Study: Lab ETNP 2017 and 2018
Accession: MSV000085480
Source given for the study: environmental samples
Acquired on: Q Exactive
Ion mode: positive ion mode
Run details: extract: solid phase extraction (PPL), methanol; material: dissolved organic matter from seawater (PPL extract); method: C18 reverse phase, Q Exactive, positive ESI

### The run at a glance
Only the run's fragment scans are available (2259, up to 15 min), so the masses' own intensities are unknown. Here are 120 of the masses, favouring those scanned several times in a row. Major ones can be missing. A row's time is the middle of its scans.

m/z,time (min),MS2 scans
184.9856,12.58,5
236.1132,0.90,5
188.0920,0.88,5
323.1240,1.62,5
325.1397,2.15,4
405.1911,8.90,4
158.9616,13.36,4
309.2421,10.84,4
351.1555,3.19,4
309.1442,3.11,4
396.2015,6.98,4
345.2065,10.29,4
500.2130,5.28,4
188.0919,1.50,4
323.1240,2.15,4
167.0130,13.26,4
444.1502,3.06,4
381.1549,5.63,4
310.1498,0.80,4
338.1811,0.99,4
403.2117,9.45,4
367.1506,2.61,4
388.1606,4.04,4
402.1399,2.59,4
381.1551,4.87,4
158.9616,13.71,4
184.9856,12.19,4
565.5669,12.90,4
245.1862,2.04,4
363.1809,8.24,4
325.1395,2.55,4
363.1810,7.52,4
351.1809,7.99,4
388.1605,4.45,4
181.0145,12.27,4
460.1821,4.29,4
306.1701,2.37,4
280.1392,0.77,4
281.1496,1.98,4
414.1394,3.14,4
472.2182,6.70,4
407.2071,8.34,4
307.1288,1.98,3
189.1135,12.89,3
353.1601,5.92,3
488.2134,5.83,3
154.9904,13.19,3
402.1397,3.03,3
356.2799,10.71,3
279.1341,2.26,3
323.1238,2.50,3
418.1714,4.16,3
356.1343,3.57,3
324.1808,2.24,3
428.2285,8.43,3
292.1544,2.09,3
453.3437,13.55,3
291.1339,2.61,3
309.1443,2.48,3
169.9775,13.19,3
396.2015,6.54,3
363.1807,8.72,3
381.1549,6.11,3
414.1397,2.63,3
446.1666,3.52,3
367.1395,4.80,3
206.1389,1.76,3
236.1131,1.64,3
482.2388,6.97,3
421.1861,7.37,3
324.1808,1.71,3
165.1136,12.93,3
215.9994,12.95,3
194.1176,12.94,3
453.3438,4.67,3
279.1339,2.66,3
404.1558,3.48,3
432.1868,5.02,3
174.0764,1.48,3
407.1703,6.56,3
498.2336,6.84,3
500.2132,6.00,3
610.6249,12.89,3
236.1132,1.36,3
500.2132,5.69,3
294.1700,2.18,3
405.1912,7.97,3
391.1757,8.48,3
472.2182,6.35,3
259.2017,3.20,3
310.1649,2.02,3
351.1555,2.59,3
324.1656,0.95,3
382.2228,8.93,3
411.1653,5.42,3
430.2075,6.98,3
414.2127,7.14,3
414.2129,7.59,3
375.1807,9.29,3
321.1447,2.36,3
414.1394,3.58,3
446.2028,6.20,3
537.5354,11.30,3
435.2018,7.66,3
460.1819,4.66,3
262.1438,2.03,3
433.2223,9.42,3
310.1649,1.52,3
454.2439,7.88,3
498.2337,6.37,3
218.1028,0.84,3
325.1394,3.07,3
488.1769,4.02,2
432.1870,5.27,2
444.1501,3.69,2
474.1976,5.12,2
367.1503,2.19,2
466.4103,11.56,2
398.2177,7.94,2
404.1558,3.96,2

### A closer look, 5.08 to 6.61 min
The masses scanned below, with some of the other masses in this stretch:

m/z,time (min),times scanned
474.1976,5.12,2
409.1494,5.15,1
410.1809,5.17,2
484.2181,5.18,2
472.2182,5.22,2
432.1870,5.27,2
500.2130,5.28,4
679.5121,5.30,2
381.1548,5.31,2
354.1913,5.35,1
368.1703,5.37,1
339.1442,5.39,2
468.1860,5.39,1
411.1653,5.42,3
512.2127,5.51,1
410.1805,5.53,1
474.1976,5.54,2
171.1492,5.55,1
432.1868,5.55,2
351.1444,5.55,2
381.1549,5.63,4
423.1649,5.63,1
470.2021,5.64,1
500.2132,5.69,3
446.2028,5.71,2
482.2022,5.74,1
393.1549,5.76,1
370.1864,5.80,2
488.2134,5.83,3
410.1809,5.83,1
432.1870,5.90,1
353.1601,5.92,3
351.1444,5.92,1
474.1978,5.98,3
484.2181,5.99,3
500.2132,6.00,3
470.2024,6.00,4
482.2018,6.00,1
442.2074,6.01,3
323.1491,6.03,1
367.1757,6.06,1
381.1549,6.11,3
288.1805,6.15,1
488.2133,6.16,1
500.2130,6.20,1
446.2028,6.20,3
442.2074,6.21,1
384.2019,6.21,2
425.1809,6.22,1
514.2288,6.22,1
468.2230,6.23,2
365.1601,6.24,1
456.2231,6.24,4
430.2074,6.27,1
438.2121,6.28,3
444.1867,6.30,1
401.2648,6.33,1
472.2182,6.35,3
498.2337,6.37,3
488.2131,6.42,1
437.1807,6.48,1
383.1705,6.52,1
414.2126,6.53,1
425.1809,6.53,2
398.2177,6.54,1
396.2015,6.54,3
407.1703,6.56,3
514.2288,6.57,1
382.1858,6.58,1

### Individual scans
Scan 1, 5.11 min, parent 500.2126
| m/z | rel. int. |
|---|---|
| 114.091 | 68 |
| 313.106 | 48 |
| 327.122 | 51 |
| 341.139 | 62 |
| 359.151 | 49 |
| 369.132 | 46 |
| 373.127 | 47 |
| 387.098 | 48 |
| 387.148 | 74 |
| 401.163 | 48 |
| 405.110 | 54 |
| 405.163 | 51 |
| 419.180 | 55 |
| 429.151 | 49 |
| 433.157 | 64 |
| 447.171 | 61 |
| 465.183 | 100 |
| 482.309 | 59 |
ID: Best ion formula, uncertain: C23H34NO11+. Estimated probability 0.69.
Annotated peaks:
- 433.157 = C18H27NO11+•
- 419.180 = C18H29NO10+•
- 405.163 = C17H27NO10+•
- 373.127 = C20H21O7+
- 369.132 = C21H21O6+
- 359.151 = C20H23O6+
- 341.139 = C20H21O5+

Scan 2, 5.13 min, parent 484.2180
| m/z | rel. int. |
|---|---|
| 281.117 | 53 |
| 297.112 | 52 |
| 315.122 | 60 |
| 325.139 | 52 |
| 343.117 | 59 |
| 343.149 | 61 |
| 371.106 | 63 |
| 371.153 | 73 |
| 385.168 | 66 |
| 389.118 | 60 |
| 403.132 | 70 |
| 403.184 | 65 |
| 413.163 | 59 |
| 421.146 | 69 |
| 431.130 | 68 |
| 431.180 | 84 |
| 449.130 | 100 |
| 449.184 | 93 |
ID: Ion formula C23H34NO10+; adduct and structure open. Much of the strong signal is not assigned to this ion.

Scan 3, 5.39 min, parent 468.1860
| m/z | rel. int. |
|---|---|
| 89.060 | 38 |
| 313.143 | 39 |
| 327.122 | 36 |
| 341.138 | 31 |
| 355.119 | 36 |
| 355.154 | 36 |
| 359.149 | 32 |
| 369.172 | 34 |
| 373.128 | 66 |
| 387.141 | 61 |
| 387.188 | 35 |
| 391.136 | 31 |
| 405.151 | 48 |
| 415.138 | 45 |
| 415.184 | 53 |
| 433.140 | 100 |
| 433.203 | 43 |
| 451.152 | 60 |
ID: Best ion formula, uncertain: C22H30NO10+. Estimated probability 0.75.
Annotated peaks:
- 415.184 = C19H29NO9+•
- 415.138 = C22H23O8+
- 373.128 = C20H21O7+
- 359.149 = C20H23O6+
- 355.154 = C21H23O5+
- 355.119 = C20H19O6+
- 341.138 = C20H21O5+
- 327.122 = C19H19O5+
- 313.143 = C19H21O4+
- 89.060 = C4H9O2+

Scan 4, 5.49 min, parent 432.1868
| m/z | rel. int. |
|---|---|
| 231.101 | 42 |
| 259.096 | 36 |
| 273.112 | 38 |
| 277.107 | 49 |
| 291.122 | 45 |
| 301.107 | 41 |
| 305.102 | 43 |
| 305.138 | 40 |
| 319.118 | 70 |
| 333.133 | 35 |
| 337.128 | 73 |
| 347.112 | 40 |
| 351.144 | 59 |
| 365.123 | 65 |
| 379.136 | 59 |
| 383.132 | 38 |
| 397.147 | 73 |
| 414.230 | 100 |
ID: Likely formula C19H26O10 ([M+NH4]+, ion C19H30NO10+). Estimated probability 0.93.
Annotated peaks:
- 383.132 = C18H23O9+
- 365.123 = C18H21O8+
- 351.144 = C18H23O7+
- 347.112 = C18H19O7+
- 337.128 = C17H21O7+
- 333.133 = C18H21O6+
- 319.118 = C17H19O6+
- 305.138 = C17H21O5+
- 305.102 = C16H17O6+
- 301.107 = C17H17O5+
- 291.122 = C16H19O5+
- 273.112 = C16H17O4+
- 231.101 = C14H15O3+

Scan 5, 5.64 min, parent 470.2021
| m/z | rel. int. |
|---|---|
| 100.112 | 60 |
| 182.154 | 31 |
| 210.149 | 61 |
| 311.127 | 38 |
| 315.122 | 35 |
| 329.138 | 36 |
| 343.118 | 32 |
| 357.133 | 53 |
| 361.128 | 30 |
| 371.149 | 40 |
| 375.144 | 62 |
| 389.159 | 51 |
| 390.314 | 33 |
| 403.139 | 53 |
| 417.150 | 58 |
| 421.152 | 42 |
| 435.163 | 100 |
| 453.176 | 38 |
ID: Ion formula C22H32NO10+; adduct and structure open. This scan alone may not settle the call. Estimated probability 0.97.
Annotated peaks:
- 453.176 = C22H29O10+
- 435.163 = C22H27O9+
- 421.152 = C21H25O9+
- 403.139 = C21H23O8+
- 389.159 = C21H25O7+
- 375.144 = C20H23O7+
- 371.149 = C21H23O6+
- 361.128 = C19H21O7+
- 357.133 = C20H21O6+
- 343.118 = C19H19O6+
- 329.138 = C19H21O5+
- 311.127 = C19H19O4+
- 210.149 = C12H20NO2+
- 182.154 = C11H20NO+

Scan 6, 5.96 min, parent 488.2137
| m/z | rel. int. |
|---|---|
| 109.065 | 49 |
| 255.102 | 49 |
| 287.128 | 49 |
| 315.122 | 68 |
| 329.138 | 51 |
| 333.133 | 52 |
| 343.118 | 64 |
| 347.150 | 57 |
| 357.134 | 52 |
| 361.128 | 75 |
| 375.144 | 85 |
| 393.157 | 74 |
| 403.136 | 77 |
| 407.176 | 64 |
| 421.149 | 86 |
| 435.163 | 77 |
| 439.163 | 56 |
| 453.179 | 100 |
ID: Likely formula C22H30O11 ([M+NH4]+, ion C22H34NO11+). Estimated probability 0.95.
Annotated peaks:
- 435.163 = C22H27O9+
- 421.149 = C21H25O9+
- 375.144 = C20H23O7+
- 361.128 = C19H21O7+
- 357.134 = C20H21O6+
- 347.150 = C19H23O6+
- 343.118 = C19H19O6+
- 329.138 = C19H21O5+
- 255.102 = C16H15O3+
- 109.065 = C7H9O+

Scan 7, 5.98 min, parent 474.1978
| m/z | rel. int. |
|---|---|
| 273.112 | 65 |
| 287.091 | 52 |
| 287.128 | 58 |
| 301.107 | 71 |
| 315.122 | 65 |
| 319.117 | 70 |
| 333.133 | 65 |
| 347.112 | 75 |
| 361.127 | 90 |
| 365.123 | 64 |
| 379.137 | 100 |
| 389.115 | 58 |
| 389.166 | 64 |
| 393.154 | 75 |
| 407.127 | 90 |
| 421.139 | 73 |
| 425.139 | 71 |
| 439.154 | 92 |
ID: Likely formula C21H28O11 ([M+NH4]+, ion C21H32NO11+). Estimated probability 0.90.
Annotated peaks:
- 393.154 = C20H25O8+
- 379.137 = C19H23O8+
- 365.123 = C18H21O8+
- 361.127 = C19H21O7+
- 347.112 = C18H19O7+
- 333.133 = C18H21O6+
- 315.122 = C18H19O5+

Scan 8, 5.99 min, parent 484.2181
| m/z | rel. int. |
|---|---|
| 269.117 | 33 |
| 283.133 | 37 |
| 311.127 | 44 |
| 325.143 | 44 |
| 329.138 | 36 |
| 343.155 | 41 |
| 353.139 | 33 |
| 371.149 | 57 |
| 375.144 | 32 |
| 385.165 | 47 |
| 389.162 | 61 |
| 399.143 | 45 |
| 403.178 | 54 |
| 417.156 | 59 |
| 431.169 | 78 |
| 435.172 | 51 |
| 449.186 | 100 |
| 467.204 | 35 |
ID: Likely formula C23H30O10 ([M+NH4]+, ion C23H34NO10+).

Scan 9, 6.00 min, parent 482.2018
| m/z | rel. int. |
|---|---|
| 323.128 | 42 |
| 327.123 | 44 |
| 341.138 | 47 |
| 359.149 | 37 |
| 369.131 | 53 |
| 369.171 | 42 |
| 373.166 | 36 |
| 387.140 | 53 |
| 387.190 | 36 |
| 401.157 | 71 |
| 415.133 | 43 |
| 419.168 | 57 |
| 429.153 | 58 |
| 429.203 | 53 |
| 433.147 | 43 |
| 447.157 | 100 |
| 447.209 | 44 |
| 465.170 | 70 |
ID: Ion formula C23H32NO10+; adduct and structure open.

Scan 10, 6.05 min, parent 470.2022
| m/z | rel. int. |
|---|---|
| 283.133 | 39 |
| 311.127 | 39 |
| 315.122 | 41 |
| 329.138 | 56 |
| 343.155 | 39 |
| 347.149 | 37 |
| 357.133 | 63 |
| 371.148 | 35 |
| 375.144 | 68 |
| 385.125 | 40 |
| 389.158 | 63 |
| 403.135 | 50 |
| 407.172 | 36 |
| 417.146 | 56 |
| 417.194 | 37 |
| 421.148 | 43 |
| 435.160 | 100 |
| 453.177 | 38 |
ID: Ion formula C22H32NO10+; adduct and structure open. Estimated probability 1.00.
Annotated peaks:
- 453.177 = C22H29O10+
- 421.148 = C21H25O9+
- 389.158 = C21H25O7+
- 375.144 = C20H23O7+
- 371.148 = C21H23O6+
- 357.133 = C20H21O6+
- 347.149 = C19H23O6+
- 343.155 = C20H23O5+
- 329.138 = C19H21O5+
- 311.127 = C19H19O4+

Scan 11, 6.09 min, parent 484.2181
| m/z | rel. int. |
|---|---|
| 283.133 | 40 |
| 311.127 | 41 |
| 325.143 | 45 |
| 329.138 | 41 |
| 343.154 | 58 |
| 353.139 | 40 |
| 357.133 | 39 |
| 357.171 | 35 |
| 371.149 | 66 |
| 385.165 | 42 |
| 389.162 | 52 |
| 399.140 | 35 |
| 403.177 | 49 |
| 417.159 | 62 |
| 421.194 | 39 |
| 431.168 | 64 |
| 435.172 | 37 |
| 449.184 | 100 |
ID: Ion formula C23H34NO10+; adduct and structure open.

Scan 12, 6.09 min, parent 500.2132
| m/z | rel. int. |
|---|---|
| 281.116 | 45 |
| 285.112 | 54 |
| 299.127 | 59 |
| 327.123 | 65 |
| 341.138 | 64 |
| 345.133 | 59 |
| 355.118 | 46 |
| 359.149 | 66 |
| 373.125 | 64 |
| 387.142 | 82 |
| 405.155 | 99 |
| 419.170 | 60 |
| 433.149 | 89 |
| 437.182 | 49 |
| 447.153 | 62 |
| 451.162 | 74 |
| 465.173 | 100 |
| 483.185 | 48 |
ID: Best ion formula, uncertain: C23H34NO11+. Estimated probability 0.69.
Annotated peaks:
- 483.185 = C23H31O11+
- 465.173 = C23H29O10+
- 451.162 = C22H27O10+
- 437.182 = C22H29O9+
- 433.149 = C22H25O9+
- 419.170 = C22H27O8+
- 405.155 = C21H25O8+
- 359.149 = C20H23O6+
- 355.118 = C20H19O6+
- 341.138 = C20H21O5+

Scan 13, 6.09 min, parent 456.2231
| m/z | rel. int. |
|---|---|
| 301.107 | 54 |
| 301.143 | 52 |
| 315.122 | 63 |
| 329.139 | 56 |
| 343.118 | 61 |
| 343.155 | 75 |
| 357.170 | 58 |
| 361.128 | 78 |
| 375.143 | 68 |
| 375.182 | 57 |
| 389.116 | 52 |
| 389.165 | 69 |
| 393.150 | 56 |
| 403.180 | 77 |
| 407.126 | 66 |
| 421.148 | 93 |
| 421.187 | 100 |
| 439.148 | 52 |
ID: Likely formula C22H30O9 ([M+NH4]+, ion C22H34NO9+).

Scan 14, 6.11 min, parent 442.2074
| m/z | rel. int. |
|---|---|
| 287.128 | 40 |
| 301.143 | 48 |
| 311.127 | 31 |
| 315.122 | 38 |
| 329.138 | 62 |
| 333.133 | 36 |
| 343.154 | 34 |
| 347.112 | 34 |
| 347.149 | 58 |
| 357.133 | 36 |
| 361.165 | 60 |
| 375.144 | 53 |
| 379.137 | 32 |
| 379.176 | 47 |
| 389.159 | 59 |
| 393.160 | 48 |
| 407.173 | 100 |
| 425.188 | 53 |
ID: Likely formula C21H28O9 ([M+NH4]+, ion C21H32NO9+). Estimated probability 0.95.
Annotated peaks:
- 389.159 = C21H25O7+
- 379.176 = C20H27O7+
- 379.137 = C19H23O8+
- 375.144 = C20H23O7+
- 361.165 = C20H25O6+
- 357.133 = C20H21O6+
- 347.149 = C19H23O6+
- 347.112 = C18H19O7+
- 343.154 = C20H23O5+
- 333.133 = C18H21O6+
- 329.138 = C19H21O5+
- 315.122 = C18H19O5+
- 311.127 = C19H19O4+
- 301.143 = C18H21O4+

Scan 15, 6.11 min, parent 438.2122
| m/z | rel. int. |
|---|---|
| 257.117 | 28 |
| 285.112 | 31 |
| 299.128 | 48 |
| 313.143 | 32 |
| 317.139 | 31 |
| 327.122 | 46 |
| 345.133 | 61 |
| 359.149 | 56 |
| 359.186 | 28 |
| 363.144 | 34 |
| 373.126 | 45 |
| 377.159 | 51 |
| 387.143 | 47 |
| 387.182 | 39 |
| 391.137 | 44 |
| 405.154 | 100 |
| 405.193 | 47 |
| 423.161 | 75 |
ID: Ion formula C22H32NO8+; adduct and structure open. This scan alone may not settle the call.

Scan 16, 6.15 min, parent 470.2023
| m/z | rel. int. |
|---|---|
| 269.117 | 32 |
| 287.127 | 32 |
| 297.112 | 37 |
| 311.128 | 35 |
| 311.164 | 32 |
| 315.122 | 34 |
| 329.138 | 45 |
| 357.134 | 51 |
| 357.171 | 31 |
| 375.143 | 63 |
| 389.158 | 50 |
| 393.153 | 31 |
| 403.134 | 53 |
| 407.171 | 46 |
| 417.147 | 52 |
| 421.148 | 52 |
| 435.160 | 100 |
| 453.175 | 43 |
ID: Ion formula C22H32NO10+; adduct and structure open. Estimated probability 1.00.
Annotated peaks:
- 453.175 = C22H29O10+
- 421.148 = C21H25O9+
- 407.171 = C21H27O8+
- 393.153 = C20H25O8+
- 389.158 = C21H25O7+
- 375.143 = C20H23O7+
- 357.171 = C21H25O5+
- 357.134 = C20H21O6+
- 329.138 = C19H21O5+
- 311.164 = C20H23O3+
- 311.128 = C19H19O4+
- 287.127 = C17H19O4+

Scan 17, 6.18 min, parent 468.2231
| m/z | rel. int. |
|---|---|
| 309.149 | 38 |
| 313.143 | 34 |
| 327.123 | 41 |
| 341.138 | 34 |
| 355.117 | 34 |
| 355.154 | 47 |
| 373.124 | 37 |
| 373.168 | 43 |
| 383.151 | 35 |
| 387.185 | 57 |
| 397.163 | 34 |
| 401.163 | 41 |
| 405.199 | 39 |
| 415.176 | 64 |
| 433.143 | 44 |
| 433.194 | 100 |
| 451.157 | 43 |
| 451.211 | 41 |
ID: Ion formula C23H34NO9+; adduct and structure open.

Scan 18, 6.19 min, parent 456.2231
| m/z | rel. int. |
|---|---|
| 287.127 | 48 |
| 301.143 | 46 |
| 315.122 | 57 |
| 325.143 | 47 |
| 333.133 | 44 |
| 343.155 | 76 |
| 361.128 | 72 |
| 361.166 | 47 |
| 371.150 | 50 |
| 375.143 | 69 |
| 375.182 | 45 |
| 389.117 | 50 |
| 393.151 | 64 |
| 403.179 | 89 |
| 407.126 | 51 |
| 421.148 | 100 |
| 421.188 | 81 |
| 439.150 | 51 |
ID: Ion formula C22H34NO9+; adduct and structure open. This scan alone may not settle the call.

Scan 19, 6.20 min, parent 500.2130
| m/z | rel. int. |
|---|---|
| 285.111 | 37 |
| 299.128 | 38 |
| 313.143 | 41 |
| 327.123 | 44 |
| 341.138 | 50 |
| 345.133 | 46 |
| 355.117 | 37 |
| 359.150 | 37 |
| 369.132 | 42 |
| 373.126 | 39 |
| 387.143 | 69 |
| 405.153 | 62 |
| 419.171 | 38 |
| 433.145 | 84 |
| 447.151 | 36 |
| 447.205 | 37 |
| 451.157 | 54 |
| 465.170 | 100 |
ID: Likely formula C23H30O11 ([M+NH4]+, ion C23H34NO11+). Estimated probability 0.95.
Annotated peaks:
- 419.171 = C22H27O8+
- 405.153 = C21H25O8+
- 387.143 = C21H23O7+
- 369.132 = C21H21O6+
- 359.150 = C20H23O6+
- 355.117 = C20H19O6+
- 341.138 = C20H21O5+

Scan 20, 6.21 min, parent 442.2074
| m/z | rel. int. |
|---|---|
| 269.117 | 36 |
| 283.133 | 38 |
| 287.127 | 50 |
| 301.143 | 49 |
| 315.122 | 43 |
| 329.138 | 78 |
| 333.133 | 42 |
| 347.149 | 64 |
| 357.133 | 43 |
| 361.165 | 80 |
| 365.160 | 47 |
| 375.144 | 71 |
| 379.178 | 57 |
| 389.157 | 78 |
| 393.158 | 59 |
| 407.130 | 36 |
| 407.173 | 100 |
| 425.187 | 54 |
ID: Likely formula C21H28O9 ([M+NH4]+, ion C21H32NO9+). Estimated probability 0.96.
Annotated peaks:
- 375.144 = C20H23O7+
- 365.160 = C19H25O7+
- 361.165 = C20H25O6+
- 357.133 = C20H21O6+
- 347.149 = C19H23O6+
- 333.133 = C18H21O6+
- 329.138 = C19H21O5+
- 315.122 = C18H19O5+
- 301.143 = C18H21O4+
- 283.133 = C18H19O3+

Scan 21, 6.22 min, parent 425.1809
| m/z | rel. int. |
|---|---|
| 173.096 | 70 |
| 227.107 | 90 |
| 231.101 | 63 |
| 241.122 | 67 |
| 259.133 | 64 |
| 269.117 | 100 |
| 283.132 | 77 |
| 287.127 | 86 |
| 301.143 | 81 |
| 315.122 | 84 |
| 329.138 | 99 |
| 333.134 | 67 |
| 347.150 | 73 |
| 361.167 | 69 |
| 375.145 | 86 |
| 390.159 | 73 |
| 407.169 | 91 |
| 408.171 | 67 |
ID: Ion formula C21H29O9+; adduct and structure open. Estimated probability 0.97.
Annotated peaks:
- 407.169 = C21H27O8+
- 375.145 = C20H23O7+
- 347.150 = C19H23O6+
- 333.134 = C18H21O6+
- 329.138 = C19H21O5+
- 315.122 = C18H19O5+
- 301.143 = C18H21O4+
- 287.127 = C17H19O4+
- 283.132 = C18H19O3+
- 259.133 = C16H19O3+
- 241.122 = C16H17O2+
- 231.101 = C14H15O3+
- 227.107 = C15H15O2+
- 173.096 = C12H13O+

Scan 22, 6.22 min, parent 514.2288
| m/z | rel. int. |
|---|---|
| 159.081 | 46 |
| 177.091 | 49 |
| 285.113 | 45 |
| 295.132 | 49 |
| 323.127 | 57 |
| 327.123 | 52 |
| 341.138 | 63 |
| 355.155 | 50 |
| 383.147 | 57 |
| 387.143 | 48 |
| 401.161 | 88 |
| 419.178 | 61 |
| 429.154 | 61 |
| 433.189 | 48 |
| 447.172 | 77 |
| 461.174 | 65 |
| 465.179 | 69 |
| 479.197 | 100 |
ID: Ion formula C24H36NO11+; adduct and structure open. Estimated probability 1.00.
Annotated peaks:
- 447.172 = C19H29NO11+•
- 429.154 = C23H25O8+
- 419.178 = C18H29NO10+•
- 401.161 = C22H25O7+
- 387.143 = C21H23O7+
- 383.147 = C22H23O6+
- 355.155 = C21H23O5+
- 177.091 = C11H13O2+
- 159.081 = C11H11O+

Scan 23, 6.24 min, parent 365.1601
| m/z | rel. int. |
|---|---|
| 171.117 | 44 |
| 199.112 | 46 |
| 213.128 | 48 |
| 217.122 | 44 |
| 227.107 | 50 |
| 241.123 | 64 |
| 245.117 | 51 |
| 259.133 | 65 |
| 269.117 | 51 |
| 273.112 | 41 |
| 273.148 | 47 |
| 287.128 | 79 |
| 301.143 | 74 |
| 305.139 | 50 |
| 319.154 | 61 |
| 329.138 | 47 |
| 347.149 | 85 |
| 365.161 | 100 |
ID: Likely formula C19H24O7 ([M+H]+, ion C19H25O7+). Estimated probability 0.90.
Annotated peaks:
- 365.161 = C19H25O7+ (precursor)
- 347.149 = C19H23O6+
- 329.138 = C19H21O5+
- 319.154 = C18H23O5+
- 305.139 = C17H21O5+
- 301.143 = C18H21O4+
- 287.128 = C17H19O4+
- 273.148 = C17H21O3+
- 273.112 = C16H17O4+
- 269.117 = C17H17O3+
- 259.133 = C16H19O3+
- 245.117 = C15H17O3+
- 241.123 = C16H17O2+
- 227.107 = C15H15O2+
- 217.122 = C14H17O2+
- 213.128 = C15H17O+
- 199.112 = C14H15O+
- 171.117 = C13H15+

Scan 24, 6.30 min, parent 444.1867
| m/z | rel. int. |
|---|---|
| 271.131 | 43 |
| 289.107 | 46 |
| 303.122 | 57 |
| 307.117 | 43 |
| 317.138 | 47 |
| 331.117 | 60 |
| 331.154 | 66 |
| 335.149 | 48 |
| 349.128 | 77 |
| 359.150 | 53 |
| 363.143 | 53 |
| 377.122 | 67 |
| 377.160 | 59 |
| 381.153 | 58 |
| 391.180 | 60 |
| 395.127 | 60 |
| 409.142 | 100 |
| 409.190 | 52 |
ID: Likely formula C20H26O10 ([M+NH4]+, ion C20H30NO10+). Estimated probability 0.96.
Annotated peaks:
- 381.153 = C19H25O8+
- 377.122 = C19H21O8+
- 363.143 = C19H23O7+
- 349.128 = C18H21O7+
- 335.149 = C18H23O6+
- 331.154 = C19H23O5+
- 331.117 = C18H19O6+
- 317.138 = C18H21O5+
- 307.117 = C16H19O6+
- 303.122 = C17H19O5+

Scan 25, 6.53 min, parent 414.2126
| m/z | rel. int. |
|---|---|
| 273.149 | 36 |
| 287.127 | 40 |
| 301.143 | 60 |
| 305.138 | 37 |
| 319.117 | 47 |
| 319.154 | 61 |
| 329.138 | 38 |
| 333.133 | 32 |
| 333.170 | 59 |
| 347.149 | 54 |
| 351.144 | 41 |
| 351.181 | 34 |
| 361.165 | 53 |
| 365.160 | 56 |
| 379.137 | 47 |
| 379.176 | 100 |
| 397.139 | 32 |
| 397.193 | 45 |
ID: Likely formula C20H28O8 ([M+NH4]+, ion C20H32NO8+). Estimated probability 0.98.
Annotated peaks:
- 379.176 = C20H27O7+
- 365.160 = C19H25O7+
- 361.165 = C20H25O6+
- 351.181 = C19H27O6+
- 351.144 = C18H23O7+
- 347.149 = C19H23O6+
- 333.170 = C19H25O5+
- 333.133 = C18H21O6+
- 329.138 = C19H21O5+
- 319.154 = C18H23O5+
- 319.117 = C17H19O6+
- 305.138 = C17H21O5+
- 301.143 = C18H21O4+
- 287.127 = C17H19O4+
- 273.149 = C17H21O3+

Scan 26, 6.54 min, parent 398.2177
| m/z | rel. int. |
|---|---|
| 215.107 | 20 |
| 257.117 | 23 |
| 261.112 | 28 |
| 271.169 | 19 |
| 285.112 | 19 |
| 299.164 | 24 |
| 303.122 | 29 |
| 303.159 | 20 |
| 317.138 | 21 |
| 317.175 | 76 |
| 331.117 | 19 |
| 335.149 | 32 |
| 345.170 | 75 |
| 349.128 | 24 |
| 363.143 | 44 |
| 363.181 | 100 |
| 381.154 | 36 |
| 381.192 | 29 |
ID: Likely formula C20H28O7 ([M+NH4]+, ion C20H32NO7+). Estimated probability 0.98.
Annotated peaks:
- 381.192 = C20H29O7+
- 363.181 = C20H27O6+
- 345.170 = C20H25O5+
- 335.149 = C18H23O6+
- 317.175 = C19H25O4+
- 317.138 = C18H21O5+
- 303.159 = C18H23O4+
- 303.122 = C17H19O5+
- 299.164 = C19H23O3+
- 285.112 = C17H17O4+
- 271.169 = C18H23O2+
- 215.107 = C14H15O2+

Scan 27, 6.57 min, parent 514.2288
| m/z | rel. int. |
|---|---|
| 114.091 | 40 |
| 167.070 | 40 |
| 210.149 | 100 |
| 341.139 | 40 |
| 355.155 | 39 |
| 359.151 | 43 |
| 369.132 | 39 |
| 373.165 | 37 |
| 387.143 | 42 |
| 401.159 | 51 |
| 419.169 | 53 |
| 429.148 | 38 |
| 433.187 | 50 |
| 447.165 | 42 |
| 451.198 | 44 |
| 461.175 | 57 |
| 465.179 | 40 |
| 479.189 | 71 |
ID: Ion formula C24H36NO11+; adduct and structure open. Estimated probability 0.90.
Annotated peaks:
- 451.198 = C23H31O9+
- 447.165 = C23H27O9+
- 433.187 = C23H29O8+
- 419.169 = C22H27O8+
- 401.159 = C22H25O7+
- 387.143 = C21H23O7+
- 373.165 = C21H25O6+
- 369.132 = C21H21O6+
- 355.155 = C21H23O5+
- 210.149 = C12H20NO2+
- 167.070 = C9H11O3+

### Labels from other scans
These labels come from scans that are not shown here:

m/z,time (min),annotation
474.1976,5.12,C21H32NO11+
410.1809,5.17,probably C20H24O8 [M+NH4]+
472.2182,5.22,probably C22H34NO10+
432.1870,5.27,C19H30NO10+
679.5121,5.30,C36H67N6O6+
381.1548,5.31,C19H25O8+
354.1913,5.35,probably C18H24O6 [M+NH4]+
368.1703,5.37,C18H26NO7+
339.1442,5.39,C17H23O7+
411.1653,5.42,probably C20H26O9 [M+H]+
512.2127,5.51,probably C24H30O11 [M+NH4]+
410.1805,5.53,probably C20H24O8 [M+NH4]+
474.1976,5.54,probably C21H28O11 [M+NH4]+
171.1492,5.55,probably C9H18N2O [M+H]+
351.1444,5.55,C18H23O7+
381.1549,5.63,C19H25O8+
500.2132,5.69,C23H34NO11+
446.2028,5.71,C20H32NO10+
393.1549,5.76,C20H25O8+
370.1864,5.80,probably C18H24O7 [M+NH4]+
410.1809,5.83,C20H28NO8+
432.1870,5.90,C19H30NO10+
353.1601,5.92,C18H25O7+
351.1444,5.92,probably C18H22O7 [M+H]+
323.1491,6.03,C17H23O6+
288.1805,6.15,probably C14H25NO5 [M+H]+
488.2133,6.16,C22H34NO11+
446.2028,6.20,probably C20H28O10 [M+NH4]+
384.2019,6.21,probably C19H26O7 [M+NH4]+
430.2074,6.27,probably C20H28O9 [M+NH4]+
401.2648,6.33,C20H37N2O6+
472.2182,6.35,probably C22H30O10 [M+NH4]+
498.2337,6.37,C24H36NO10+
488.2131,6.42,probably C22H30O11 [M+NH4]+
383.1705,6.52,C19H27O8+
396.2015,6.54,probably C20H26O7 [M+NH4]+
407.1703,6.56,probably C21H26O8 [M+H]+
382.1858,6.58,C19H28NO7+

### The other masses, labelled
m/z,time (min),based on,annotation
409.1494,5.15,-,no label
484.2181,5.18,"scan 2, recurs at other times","probably C23H34NO10+ (the spectrum may be mixed) (perhaps background, or a peak's tail)"
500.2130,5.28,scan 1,tentatively C23H34NO11+
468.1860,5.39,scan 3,tentatively C22H30NO10+
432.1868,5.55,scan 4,probably C19H26O10 [M+NH4]+
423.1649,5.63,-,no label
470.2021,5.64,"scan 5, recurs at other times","probably C22H32NO10+ (perhaps background, or a peak's tail)"
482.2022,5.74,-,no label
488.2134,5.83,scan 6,probably C22H30O11 [M+NH4]+
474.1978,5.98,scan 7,probably C21H28O11 [M+NH4]+
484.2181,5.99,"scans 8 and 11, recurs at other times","probably C23H30O10 [M+NH4]+ (perhaps background, or a peak's tail)"
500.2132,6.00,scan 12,tentatively C23H34NO11+
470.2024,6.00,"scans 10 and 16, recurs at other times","C22H32NO10+ (perhaps background, or a peak's tail)"
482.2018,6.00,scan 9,probably C23H32NO10+
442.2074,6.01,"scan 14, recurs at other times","probably C21H28O9 [M+NH4]+ (perhaps background, or a peak's tail)"
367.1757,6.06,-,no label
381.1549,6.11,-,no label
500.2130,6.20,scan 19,probably C23H30O11 [M+NH4]+
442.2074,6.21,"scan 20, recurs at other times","probably C21H28O9 [M+NH4]+ (perhaps background, or a peak's tail)"
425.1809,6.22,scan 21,C21H29O9+
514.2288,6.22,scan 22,C24H36NO11+
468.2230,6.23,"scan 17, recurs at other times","probably C23H34NO9+ (perhaps background, or a peak's tail)"
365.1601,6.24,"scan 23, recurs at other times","probably C19H24O7 [M+H]+ (perhaps background, or a peak's tail)"
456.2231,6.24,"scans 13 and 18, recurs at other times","probably C22H30O9 [M+NH4]+ (perhaps background, or a peak's tail)"
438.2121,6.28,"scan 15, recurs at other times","probably C22H32NO8+ (perhaps background, or a peak's tail)"
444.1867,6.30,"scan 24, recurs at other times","probably C20H26O10 [M+NH4]+ (perhaps background, or a peak's tail)"
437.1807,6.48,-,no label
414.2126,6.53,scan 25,probably C20H28O8 [M+NH4]+
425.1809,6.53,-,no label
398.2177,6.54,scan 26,probably C20H28O7 [M+NH4]+
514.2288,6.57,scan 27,C24H36NO11+